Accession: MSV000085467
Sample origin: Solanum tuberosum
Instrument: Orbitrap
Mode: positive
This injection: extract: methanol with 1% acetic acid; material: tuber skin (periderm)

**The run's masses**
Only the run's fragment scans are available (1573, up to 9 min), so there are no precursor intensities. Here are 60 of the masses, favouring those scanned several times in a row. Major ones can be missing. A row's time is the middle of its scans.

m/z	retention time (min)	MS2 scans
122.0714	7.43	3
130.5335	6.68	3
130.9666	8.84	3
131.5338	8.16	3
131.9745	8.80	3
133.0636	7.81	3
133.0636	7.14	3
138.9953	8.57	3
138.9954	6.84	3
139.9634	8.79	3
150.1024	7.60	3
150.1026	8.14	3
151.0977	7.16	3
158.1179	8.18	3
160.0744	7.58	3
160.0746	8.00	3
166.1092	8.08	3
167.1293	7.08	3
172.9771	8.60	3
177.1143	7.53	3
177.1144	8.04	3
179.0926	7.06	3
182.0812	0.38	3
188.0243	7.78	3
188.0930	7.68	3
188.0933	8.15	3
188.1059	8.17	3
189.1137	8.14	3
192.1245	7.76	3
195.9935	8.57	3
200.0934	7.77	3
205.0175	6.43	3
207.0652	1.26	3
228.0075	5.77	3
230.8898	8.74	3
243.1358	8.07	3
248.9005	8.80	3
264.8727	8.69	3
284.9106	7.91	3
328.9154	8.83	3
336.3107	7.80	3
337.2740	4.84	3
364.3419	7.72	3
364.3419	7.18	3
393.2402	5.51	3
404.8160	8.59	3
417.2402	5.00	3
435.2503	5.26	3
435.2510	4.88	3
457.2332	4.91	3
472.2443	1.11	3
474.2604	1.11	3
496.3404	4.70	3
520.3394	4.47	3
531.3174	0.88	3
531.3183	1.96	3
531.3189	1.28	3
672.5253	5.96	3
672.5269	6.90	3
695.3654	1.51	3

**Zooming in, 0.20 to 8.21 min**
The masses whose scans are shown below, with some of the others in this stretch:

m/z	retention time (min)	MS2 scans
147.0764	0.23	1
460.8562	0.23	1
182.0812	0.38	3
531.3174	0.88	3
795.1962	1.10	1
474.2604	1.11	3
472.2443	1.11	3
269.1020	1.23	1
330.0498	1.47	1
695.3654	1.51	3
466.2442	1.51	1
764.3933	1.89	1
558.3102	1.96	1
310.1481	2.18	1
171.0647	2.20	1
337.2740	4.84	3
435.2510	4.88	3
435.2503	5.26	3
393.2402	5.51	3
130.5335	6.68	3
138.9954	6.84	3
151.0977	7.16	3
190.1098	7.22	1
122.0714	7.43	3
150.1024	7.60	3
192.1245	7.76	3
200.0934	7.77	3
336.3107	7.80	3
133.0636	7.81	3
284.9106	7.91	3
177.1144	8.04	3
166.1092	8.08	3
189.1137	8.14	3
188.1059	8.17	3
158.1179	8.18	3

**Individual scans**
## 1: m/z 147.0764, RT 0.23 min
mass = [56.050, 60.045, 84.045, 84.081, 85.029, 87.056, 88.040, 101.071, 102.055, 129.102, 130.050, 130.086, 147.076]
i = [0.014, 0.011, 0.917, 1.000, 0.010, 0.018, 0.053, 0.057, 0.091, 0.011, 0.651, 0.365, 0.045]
Ion formula C5H11N2O3+; adduct and structure open. Likely class: Carboxylic acids and derivatives.
Peak formulas, by exact mass:
84.045 C4H6NO+ loss of CH5NO2
88.040 C3H6NO2+ loss of C2H5NO
101.071 C4H9N2O+ loss of CH2O2
102.055 C4H8NO2+ loss of CH3NO
130.050 C5H8NO3+ loss of NH3
147.076 C5H11N2O3+ precursor

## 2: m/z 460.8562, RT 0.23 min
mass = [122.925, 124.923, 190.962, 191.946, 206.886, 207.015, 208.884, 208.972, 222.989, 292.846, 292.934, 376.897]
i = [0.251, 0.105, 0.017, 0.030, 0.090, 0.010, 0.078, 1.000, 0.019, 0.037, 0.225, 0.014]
Reads as inorganic or metal-containing ion.

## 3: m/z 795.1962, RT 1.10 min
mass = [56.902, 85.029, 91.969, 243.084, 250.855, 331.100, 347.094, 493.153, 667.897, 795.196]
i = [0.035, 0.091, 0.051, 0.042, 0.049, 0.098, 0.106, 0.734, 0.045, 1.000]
Likely formula C33H40O21 ([M+Na]+, ion C33H40NaO21+). Likely class: Flavonoids.
Possible structures for C33H40O21 [M+Na]+ (probability):
0.12 quercetin-3-O-glc-1-3-rham-1-6-glucoside, CC1OC(OCC2OC(Oc3c(-c4ccc(O)c(O)c4)oc4cc(O)cc(O)c4c3=O)C(O)C(O)C2O)C(O)C(OC2OC(CO)C(O)C(O)C2O)C1O
0.07 Peruvianoside III, CC1OC(OCC2OC(Oc3c(-c4ccc(O)c(O)c4)oc4cc(O)cc(O)c4c3=O)C(OC3OC(CO)C(O)C(O)C3O)C(O)C2O)C(O)C(O)C1O
0.05 CC1OC(OCC2OC(Oc3c(-c4ccc(O)c(O)c4)oc4cc(O)cc(O)c4c3=O)C(O)C(O)C2OC2OC(CO)C(O)C(O)C2O)C(O)C(O)C1O
0.76 not listed
Peak formulas, by exact mass:
85.029 C4H5O2+
243.084 C9H16NaO6+
331.100 C12H20NaO9+
347.094 C12H20NaO10+
493.153 C18H30NaO14+
795.196 C33H40NaO21+ precursor

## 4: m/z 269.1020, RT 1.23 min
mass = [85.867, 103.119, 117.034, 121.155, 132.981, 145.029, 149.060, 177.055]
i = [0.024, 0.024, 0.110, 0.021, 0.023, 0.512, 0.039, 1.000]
Tentatively 1-feruloyl-glycerol, COc1cc(C=CC(=O)OCC(O)CO)ccc1O or a related isomer (C13H16O6, [M+H]+). Likely class: Cinnamic acids and derivatives.
Possible structures for C13H16O6 [M+H]+ (probability):
0.42 1-feruloyl-glycerol, COc1cc(C=CC(=O)OCC(O)CO)ccc1O
0.58 not listed
Peak formulas, by exact mass:
117.034 C8H5O+ loss of C5H12O5
145.029 C9H5O2+
177.055 C10H9O3+ loss of C3H8O3

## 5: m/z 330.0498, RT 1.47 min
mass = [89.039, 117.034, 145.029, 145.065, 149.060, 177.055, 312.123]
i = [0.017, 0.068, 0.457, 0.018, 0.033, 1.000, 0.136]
Unassigned.

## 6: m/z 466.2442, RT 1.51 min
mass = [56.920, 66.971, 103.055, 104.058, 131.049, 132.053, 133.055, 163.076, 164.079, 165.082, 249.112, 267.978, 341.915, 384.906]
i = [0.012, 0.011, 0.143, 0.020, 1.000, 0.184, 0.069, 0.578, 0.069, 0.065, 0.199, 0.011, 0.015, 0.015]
Fragments with one fitting formula: 103.055 C8H7+.

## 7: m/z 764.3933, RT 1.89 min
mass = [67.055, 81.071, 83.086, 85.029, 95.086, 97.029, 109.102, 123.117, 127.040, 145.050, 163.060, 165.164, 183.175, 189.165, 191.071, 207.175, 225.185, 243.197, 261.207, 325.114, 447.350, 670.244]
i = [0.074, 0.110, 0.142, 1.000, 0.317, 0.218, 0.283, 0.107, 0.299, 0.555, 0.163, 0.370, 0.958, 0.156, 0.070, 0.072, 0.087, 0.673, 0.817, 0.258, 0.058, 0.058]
Fragments with one fitting formula: 165.164 C12H21+, 127.040 C6H7O3+, 123.117 C9H15+, 109.102 C8H13+, 97.029 C5H5O2+, 95.086 C7H11+.

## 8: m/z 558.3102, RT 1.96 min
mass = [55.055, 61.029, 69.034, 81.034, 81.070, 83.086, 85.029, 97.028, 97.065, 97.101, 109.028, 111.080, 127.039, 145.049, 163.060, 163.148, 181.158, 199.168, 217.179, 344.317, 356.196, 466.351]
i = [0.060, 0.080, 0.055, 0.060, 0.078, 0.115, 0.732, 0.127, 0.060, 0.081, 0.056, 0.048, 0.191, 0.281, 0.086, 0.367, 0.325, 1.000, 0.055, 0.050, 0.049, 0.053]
Likely formula C24H44O13 ([M+NH4]+, ion C24H48NO13+).
Peak formulas, by exact mass:
55.055 C4H7+
61.029 C2H5O2+
69.034 C4H5O+
81.034 C5H5O+
81.070 C6H9+
83.086 C6H11+
85.029 C4H5O2+
97.028 C5H5O2+
97.065 C6H9O+
97.101 C7H13+
109.028 C6H5O2+
111.080 C7H11O+
127.039 C6H7O3+
163.060 C6H11O5+
163.148 C12H19+
181.158 C12H21O+
344.317 C20H42NO3+

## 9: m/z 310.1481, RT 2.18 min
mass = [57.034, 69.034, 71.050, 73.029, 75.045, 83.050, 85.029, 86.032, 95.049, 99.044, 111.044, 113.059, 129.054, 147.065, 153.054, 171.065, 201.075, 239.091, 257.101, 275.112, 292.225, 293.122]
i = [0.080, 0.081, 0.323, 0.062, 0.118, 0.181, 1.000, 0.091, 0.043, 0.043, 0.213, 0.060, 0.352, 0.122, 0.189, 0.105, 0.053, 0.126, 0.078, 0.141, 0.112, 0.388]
Candidate ion formulas, none certain: C16H24NO3S+ 0.14. Losses from the precursor: NH3 to 293.122, H2O + NH3 to 275.112. Fragments with one fitting formula: 85.029 C4H5O2+, 83.050 C5H7O+, 75.045 C3H7O2+, 73.029 C3H5O2+, 71.050 C4H7O+, 69.034 C4H5O+, 57.034 C3H5O+.

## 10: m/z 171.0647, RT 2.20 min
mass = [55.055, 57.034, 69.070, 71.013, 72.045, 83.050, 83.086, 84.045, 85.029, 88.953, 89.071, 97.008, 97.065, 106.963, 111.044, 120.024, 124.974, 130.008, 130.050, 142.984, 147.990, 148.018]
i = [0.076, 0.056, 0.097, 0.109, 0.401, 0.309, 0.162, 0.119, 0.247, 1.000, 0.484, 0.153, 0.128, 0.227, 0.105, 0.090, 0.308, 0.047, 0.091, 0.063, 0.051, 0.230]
Tentative composition C8H11O4+. Some main peaks are unassigned, so the spectrum may be mixed.

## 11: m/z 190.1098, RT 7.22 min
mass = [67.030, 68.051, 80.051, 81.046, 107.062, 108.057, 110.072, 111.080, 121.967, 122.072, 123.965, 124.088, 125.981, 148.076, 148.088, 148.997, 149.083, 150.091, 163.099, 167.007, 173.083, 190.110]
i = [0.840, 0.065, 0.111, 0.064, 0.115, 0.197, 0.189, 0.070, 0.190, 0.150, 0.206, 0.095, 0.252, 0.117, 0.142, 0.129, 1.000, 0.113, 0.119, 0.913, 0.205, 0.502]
Losses from the precursor: NH3 to 173.083, HCN to 163.099.

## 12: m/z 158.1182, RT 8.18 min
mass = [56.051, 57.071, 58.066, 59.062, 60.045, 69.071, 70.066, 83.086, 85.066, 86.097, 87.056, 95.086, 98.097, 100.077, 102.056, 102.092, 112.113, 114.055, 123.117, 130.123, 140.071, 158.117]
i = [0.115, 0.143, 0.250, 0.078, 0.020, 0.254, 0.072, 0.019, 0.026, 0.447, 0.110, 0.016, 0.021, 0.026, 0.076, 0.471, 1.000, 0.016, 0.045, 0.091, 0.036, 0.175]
Likely formula C8H15NO2 ([M+H]+, ion C8H16NO2+). This scan alone may not settle the call.
Possible structures for C8H15NO2 [M+H]+ (probability):
0.10 2-(ethenylamino)-4-methylpentanoic acid, C=CNC(CC(C)C)C(=O)O
0.03 2-methyl-4-(2-methylpropyl)-1,3-oxazolidin-5-one, CC(C)CC1NC(C)OC1=O
0.87 not listed
Peak formulas, by exact mass:
56.051 C3H6N+ loss of C5H10O2
69.071 C5H9+ loss of C3H7NO2
70.066 C4H8N+ loss of C4H8O2
86.097 C5H12N+ loss of C3H4O2
102.056 C4H8NO2+ loss of C4H8
102.092 C5H12NO+ loss of C3H4O
112.113 C7H14N+ loss of CH2O2
130.123 C7H16NO+ loss of CO
158.117 C8H16NO2+ precursor

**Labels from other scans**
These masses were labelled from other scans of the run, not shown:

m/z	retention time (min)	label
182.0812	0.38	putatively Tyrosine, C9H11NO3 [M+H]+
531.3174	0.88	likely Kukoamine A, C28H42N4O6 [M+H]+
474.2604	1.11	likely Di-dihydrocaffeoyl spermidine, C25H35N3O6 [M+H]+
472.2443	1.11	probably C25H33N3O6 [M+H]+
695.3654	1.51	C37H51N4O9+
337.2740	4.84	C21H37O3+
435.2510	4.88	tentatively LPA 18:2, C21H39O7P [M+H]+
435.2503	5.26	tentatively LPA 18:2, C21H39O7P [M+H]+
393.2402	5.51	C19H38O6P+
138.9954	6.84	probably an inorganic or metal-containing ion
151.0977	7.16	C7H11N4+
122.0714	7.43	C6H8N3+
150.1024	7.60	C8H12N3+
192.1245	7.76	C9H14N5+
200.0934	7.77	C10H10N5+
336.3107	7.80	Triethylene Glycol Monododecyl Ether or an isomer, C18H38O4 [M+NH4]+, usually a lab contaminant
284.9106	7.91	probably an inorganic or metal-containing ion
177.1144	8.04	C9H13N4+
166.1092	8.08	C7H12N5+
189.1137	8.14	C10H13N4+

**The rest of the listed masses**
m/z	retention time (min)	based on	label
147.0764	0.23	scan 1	C5H11N2O3+
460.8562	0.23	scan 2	probably an inorganic or metal-containing ion
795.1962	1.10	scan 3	probably C33H40O21 [M+Na]+
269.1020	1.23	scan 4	tentatively 1-feruloyl-glycerol or an isomer, C13H16O6 [M+H]+
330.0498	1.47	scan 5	unknown
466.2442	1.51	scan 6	unknown
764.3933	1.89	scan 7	unknown
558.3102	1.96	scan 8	probably C24H44O13 [M+NH4]+
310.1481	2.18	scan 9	unknown
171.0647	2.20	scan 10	tentatively C8H11O4+ (the spectrum may be mixed)
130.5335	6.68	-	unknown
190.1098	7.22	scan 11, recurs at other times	unknown (perhaps background, or a peak's tail)
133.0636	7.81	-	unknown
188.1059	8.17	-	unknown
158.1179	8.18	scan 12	probably C8H15NO2 [M+H]+